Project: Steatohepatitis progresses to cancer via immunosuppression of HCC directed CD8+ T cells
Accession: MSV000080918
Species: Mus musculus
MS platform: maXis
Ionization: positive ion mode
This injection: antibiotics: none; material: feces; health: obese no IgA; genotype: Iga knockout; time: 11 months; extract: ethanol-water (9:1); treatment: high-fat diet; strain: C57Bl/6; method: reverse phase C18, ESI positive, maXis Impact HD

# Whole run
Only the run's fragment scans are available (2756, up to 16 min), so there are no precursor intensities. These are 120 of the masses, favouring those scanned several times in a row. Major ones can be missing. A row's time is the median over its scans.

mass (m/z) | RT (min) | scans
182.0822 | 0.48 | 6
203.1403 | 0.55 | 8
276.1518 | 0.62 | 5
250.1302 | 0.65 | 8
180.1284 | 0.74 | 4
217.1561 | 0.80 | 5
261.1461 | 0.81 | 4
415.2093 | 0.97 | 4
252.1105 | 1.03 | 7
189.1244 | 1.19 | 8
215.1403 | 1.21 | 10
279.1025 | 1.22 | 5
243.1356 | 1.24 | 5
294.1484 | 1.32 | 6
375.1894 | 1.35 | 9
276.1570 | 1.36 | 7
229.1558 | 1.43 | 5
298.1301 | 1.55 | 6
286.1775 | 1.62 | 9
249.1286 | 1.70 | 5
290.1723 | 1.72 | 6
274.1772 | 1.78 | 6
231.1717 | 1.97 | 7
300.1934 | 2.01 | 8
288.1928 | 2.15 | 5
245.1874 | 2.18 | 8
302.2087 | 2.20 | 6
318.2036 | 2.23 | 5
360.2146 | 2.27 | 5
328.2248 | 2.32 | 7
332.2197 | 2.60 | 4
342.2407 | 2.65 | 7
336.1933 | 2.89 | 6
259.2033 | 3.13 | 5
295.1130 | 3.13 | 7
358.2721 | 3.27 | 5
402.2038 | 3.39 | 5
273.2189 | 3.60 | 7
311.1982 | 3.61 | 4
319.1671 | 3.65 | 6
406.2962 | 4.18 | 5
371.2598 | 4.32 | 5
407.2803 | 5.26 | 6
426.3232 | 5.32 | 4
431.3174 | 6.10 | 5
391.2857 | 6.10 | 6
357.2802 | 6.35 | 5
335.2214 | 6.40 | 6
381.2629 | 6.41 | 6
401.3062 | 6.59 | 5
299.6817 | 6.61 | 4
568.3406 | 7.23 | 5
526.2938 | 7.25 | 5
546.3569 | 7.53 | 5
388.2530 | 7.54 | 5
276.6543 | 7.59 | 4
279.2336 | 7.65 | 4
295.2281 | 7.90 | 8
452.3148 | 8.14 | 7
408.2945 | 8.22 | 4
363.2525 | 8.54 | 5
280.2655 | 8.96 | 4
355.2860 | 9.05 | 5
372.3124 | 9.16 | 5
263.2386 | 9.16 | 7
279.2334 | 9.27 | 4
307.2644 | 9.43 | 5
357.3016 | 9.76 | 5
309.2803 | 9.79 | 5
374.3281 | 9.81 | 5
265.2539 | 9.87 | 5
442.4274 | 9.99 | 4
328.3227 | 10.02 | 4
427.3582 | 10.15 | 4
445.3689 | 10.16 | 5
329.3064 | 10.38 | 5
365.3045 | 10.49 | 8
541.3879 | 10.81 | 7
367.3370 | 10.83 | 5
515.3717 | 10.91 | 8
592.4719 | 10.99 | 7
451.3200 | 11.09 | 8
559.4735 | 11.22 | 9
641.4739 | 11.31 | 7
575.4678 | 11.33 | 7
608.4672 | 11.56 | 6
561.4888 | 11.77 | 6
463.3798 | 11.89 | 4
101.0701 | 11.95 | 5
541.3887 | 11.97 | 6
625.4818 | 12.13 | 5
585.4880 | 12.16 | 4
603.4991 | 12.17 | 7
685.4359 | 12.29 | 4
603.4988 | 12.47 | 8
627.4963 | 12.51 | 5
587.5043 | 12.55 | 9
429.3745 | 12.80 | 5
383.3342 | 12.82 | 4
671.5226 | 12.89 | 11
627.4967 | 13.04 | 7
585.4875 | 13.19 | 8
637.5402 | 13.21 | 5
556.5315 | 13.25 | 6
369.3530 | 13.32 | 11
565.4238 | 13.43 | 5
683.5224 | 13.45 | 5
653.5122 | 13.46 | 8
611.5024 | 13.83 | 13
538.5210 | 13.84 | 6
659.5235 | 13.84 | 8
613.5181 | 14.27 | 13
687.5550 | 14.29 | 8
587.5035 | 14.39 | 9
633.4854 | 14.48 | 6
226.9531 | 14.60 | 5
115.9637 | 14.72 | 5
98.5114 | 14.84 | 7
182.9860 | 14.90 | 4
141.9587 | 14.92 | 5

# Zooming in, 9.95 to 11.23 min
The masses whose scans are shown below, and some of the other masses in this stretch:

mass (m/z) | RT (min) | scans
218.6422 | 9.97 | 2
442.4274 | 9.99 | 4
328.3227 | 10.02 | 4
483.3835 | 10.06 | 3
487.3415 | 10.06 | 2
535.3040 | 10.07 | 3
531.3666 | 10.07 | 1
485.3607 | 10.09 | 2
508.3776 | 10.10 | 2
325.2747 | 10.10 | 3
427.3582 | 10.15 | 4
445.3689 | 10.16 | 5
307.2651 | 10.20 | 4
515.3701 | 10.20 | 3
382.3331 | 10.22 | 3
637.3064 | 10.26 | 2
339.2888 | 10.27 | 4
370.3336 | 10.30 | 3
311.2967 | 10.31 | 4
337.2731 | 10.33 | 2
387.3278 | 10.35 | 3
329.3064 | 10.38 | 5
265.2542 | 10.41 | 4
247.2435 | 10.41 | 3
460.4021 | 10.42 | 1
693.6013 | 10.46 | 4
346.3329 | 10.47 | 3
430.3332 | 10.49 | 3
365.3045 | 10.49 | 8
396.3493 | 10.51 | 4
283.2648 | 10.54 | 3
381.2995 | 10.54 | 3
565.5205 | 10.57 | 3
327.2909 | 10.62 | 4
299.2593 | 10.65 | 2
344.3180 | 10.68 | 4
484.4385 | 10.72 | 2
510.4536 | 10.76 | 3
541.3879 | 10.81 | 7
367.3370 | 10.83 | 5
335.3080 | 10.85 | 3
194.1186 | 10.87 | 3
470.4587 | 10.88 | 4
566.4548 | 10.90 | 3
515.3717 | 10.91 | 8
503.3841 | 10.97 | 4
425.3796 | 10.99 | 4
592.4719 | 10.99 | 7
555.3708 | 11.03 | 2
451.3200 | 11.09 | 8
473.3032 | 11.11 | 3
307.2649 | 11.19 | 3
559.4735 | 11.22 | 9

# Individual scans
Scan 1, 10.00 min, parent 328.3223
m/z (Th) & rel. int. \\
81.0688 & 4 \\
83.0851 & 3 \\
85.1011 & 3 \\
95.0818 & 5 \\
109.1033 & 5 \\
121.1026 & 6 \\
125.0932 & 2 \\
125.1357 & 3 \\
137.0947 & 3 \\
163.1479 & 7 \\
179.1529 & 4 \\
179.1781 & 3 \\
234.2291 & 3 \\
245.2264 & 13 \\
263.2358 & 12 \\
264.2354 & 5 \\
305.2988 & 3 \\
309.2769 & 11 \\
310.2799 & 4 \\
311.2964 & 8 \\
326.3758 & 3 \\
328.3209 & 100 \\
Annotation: Ion formula probably C20H42NO2+.

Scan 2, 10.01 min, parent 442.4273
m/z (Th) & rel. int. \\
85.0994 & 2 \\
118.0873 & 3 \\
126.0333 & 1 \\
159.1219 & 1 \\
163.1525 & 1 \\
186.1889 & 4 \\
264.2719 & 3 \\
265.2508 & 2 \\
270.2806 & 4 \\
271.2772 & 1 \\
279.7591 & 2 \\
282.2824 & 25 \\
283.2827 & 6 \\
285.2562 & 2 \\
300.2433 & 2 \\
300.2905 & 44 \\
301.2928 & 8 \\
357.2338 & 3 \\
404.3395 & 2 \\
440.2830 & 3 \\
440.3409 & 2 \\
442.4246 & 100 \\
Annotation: Ion formula probably C27H56NO3+. Estimated probability 0.78.
Peak formulas, by exact mass: 442.4246 = C27H56NO3+ (precursor); 300.2905 = C18H38NO2+ (C9H18O lost); 270.2806 = C17H36NO+ (C10H20O2 lost); 118.0873 = C5H12NO2+

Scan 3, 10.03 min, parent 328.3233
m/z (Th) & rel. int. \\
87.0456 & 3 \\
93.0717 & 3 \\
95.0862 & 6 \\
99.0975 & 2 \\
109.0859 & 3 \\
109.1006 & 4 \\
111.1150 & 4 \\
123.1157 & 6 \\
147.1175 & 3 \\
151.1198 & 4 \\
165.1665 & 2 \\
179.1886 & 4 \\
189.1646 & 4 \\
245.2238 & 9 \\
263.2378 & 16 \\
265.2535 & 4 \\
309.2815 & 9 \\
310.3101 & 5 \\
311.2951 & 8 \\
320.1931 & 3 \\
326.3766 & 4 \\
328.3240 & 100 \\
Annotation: Neutral losses: NH3 to 311.2951. Fragments with one fitting formula: 109.1006 C8H13+, 95.0862 C7H11+.

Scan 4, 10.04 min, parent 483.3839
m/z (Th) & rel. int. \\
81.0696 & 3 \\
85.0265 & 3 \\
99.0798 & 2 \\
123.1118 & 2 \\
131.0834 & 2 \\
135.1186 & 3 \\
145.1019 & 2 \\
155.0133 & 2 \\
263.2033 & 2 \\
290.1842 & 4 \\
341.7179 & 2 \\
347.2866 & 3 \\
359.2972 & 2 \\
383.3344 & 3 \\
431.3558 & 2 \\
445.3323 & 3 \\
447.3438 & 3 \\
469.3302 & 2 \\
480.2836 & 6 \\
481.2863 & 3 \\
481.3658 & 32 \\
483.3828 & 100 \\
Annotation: The ion is C30H52NaO3+. This scan alone may not settle the call.

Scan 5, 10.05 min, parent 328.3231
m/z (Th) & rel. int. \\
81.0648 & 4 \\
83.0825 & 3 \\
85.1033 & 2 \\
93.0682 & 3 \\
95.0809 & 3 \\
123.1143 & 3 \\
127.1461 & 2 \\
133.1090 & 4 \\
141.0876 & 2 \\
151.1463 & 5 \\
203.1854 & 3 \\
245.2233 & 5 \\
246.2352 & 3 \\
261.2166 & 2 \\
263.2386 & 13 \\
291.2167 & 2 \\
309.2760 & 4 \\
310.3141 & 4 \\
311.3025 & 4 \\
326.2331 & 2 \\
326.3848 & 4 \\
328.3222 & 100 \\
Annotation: Ion formula probably C20H42NO2+.

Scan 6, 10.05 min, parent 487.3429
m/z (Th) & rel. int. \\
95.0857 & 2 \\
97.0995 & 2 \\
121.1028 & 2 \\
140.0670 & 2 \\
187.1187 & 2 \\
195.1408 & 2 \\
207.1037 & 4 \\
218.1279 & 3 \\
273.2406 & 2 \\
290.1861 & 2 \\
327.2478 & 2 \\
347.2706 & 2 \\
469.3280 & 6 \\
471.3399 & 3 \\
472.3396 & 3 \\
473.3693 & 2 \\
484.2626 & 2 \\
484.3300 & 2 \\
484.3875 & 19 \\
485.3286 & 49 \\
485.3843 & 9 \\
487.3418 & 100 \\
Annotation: Ion formula probably C30H47O5+. The call may need more than this one scan.

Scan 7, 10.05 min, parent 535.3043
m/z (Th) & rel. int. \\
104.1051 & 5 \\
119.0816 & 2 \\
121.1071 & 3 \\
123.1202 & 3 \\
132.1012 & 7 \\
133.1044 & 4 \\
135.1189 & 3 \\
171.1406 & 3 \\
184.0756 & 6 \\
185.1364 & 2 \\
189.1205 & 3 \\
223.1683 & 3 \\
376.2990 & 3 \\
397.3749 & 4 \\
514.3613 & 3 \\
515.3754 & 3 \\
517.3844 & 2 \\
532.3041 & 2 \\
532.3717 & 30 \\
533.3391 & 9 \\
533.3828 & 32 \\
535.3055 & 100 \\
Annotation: No confident match or formula.

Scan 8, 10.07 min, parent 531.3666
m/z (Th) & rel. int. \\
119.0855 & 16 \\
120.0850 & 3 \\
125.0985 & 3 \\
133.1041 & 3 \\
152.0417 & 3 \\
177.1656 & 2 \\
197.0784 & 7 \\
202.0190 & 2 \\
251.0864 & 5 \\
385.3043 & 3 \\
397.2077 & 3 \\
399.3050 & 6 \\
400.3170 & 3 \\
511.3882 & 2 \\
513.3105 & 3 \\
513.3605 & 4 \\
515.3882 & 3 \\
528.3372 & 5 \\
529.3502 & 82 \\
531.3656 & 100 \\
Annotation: Ion formula probably C30H52NaO6+.

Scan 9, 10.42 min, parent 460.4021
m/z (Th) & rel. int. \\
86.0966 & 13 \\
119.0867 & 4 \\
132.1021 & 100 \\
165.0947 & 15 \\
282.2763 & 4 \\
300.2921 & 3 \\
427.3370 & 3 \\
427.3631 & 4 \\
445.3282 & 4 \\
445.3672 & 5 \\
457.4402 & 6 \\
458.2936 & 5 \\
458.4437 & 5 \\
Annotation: Ion formula probably C26H54NO5+. Estimated probability 0.52.
Peak formulas, by exact mass: 132.1021 = C6H14NO2+; 86.0966 = C5H12N+

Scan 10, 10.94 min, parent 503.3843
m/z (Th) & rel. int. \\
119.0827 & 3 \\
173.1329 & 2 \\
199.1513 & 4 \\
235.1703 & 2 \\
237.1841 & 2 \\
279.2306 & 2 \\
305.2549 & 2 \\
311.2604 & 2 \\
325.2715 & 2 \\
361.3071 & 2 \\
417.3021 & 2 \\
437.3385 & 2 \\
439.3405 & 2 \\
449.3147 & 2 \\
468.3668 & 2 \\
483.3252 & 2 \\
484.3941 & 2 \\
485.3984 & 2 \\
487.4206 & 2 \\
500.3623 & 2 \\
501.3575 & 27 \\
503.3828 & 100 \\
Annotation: Fragments with one fitting formula: 173.1329 C13H17+.

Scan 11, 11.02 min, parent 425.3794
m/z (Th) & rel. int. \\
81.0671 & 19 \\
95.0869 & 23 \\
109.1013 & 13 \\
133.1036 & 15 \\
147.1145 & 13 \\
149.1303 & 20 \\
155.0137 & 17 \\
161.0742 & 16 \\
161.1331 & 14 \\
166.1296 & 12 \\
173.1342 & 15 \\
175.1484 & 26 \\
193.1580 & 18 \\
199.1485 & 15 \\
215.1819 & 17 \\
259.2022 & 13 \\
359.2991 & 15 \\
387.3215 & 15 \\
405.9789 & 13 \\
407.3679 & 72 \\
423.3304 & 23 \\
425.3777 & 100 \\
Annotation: The ion is C30H49O+.

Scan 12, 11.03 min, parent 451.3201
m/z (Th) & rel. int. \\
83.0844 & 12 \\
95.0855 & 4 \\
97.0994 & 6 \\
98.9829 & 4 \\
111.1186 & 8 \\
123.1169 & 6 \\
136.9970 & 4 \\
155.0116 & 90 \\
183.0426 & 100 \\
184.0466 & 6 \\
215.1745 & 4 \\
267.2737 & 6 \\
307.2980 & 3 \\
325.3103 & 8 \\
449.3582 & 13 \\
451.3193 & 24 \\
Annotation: Ion formula probably C23H48O6P+. This scan alone may not settle the call.

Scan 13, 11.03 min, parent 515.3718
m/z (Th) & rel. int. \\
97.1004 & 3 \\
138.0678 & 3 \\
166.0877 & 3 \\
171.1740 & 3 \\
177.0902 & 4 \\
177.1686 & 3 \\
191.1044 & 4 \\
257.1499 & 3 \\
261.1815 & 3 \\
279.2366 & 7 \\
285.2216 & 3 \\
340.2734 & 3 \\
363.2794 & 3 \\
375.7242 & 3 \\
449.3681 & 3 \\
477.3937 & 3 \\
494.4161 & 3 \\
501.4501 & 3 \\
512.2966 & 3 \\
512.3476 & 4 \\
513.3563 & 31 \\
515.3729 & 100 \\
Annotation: Ion formula probably C30H52NaO5+. This scan alone may not settle the call.

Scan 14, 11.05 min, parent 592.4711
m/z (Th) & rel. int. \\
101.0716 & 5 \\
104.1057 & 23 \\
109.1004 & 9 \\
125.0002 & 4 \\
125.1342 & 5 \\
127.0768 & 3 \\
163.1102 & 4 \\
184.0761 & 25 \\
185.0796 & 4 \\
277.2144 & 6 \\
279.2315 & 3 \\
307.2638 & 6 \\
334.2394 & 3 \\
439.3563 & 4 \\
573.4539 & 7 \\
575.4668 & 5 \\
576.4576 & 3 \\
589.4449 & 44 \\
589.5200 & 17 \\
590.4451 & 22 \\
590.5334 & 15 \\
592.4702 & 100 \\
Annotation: Ion formula probably C32H67NO6P+.

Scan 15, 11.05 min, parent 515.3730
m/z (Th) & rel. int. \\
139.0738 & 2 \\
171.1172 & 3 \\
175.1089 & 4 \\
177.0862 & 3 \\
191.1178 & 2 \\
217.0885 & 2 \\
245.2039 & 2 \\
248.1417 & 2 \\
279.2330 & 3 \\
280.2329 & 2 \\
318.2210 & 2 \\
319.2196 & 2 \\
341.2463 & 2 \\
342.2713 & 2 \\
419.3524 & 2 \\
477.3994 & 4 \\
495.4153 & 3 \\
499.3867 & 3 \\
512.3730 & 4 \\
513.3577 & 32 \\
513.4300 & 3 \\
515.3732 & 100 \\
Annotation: Ion formula probably C30H52NaO5+. This scan alone may not settle the call.

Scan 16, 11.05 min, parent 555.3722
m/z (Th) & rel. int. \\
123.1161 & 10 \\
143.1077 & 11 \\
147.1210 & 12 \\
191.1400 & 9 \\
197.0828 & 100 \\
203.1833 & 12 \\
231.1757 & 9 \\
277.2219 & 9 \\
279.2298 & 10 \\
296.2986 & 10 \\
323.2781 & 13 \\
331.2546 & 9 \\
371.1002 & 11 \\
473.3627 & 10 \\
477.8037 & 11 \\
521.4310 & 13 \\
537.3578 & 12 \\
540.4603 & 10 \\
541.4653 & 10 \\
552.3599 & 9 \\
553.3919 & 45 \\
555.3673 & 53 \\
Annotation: The ion is C34H51O6+. This scan alone may not settle the call.

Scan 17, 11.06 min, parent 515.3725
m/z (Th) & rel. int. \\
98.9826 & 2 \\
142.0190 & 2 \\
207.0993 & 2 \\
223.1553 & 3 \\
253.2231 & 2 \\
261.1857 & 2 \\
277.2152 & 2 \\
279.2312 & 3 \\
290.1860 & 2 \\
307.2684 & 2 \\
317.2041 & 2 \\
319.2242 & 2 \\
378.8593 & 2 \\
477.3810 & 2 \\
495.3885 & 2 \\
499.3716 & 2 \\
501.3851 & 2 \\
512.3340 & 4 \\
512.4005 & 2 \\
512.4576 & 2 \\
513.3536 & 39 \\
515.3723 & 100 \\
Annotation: Ion formula probably C30H52NaO5+. This scan alone may not settle the call.

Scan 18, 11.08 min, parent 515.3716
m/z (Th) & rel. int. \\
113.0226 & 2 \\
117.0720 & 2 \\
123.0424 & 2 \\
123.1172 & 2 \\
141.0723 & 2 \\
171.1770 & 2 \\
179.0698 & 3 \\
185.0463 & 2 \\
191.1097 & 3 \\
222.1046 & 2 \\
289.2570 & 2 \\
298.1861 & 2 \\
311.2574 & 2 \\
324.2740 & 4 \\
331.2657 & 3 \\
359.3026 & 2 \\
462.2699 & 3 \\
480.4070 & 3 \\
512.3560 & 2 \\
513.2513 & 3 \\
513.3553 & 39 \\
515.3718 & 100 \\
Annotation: Ion formula probably C30H52NaO5+. This scan alone may not settle the call.

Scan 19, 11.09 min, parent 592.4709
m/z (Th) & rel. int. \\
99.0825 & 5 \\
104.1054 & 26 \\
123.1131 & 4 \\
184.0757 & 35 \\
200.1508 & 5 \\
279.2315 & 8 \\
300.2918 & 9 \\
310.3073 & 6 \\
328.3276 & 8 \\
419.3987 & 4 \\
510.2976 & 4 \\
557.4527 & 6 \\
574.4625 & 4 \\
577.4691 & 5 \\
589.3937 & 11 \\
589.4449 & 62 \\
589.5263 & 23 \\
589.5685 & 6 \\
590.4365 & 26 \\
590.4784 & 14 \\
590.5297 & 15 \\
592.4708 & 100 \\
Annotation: Ion formula probably C32H67NO6P+.

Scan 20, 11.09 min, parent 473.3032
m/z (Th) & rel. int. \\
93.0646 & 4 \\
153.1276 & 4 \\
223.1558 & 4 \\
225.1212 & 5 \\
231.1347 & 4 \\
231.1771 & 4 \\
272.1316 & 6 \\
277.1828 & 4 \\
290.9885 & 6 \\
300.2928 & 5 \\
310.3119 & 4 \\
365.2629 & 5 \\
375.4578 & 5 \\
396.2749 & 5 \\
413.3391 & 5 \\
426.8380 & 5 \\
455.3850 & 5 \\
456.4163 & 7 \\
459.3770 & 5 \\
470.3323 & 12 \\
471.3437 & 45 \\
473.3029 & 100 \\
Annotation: Ion formula probably C23H47NaO6P+. Another ion of the same compound would help confirm this.

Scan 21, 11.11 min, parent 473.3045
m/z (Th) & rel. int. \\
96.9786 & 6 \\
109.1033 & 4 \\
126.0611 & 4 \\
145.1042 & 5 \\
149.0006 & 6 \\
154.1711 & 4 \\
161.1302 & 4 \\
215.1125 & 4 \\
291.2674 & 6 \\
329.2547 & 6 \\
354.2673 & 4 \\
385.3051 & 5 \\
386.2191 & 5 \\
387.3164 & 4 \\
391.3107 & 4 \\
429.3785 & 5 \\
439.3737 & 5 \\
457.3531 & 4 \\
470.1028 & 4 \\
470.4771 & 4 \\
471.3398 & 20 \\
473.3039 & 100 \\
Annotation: No annotation.

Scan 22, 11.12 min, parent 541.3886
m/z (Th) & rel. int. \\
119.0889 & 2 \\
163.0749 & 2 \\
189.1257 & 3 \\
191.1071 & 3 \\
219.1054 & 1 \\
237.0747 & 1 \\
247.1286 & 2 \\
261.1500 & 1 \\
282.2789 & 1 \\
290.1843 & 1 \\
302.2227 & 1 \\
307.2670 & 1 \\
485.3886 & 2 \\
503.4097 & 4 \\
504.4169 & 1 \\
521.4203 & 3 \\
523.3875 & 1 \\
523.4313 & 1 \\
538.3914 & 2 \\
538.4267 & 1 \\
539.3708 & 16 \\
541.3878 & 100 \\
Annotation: Ion formula probably C34H53O5+. This scan alone may not settle the call.

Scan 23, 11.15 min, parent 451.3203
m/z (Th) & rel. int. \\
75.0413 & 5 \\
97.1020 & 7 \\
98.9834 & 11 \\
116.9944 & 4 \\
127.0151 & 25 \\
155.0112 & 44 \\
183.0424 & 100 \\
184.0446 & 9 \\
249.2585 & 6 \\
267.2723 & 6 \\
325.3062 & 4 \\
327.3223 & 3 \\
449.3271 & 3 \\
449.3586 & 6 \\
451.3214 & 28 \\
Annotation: Ion formula probably C23H48O6P+. This scan alone may not settle the call. Estimated probability 0.66.
Peak formulas, by exact mass: 451.3214 = C23H48O6P+ (precursor); 249.2585 = C18H33+; 183.0424 = C5H12O5P+; 155.0112 = C3H8O5P+; 127.0151 = C2H8O4P+; 98.9834 = H4O4P+; 97.1020 = C7H13+

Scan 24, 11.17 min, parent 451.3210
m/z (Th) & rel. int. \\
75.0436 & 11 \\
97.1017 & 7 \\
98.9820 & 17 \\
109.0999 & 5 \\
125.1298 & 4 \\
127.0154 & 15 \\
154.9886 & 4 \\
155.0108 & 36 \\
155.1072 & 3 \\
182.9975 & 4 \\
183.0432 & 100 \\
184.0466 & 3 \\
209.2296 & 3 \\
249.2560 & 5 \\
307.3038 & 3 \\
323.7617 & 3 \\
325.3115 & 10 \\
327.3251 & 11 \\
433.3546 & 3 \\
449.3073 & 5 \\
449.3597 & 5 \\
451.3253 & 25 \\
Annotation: Ion formula probably C23H48O6P+. This scan alone may not settle the call.

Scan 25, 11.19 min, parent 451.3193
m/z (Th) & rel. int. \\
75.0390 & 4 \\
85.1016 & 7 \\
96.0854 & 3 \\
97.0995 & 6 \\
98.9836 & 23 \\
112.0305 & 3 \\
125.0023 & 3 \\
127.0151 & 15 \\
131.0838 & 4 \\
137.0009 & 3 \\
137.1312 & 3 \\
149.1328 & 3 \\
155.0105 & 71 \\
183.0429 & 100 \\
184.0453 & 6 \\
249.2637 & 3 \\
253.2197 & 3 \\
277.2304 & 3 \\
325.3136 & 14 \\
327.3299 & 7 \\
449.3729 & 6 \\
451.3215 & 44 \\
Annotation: Ion formula probably C23H48O6P+. This scan alone may not settle the call.

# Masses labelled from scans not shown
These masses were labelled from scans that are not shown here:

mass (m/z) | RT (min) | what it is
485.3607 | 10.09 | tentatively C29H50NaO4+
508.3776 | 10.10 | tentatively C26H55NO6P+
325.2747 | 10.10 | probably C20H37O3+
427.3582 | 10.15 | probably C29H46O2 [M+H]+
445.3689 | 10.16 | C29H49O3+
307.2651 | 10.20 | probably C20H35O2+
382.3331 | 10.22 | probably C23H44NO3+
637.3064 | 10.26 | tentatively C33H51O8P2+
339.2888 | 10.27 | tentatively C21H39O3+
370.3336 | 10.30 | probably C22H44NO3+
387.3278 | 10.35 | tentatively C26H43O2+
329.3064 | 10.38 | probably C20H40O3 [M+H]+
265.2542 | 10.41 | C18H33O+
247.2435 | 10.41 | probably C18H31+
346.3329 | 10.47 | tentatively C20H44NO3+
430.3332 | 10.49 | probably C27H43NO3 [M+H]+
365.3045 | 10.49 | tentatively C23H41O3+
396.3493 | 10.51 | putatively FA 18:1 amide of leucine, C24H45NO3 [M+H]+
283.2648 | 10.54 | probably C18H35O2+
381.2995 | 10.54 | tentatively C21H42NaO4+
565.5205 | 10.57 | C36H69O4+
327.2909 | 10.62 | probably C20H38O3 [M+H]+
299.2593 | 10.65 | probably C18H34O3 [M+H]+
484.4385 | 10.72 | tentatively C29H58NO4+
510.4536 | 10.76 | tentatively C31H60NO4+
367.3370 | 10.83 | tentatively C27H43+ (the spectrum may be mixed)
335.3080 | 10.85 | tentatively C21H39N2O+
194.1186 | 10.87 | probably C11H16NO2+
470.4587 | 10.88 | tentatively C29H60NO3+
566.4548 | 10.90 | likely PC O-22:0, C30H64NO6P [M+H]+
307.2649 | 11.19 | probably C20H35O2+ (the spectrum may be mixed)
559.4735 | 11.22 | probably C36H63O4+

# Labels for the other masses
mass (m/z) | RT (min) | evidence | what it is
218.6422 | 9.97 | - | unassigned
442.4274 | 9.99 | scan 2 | tentatively C27H56NO3+
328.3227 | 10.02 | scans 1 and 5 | tentatively C20H42NO2+
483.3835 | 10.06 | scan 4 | probably C30H52NaO3+
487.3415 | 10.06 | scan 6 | tentatively C30H47O5+
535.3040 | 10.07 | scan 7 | unassigned
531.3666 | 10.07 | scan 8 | tentatively C30H52NaO6+
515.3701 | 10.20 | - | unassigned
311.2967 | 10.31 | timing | probably [M+H-H2O]+ of the molecule that gives 329.3064 (C20H40O3)
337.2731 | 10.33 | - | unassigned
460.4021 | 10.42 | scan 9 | tentatively C26H54NO5+
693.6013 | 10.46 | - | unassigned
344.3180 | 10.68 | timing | probably [M+NH4]+ of the molecule that gives 327.2909 (C20H38O3)
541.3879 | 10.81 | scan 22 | tentatively C34H53O5+
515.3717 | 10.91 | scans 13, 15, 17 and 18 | tentatively C30H52NaO5+
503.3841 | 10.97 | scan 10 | unassigned
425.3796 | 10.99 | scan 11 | probably C30H49O+
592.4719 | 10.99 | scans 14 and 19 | tentatively C32H67NO6P+
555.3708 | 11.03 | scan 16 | probably C34H51O6+
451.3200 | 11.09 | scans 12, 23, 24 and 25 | tentatively C23H48O6P+
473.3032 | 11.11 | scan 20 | tentatively C23H47NaO6P+

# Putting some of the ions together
- At 10.38 min, 2 masses probably come from one molecule, C20H40O3: 329.3064 [M+H]+ and 311.2967 [M+H-H2O]+.
- At 10.62 min, 2 masses probably come from one molecule, C20H38O3: 327.2909 [M+H]+ and 344.3180 [M+NH4]+.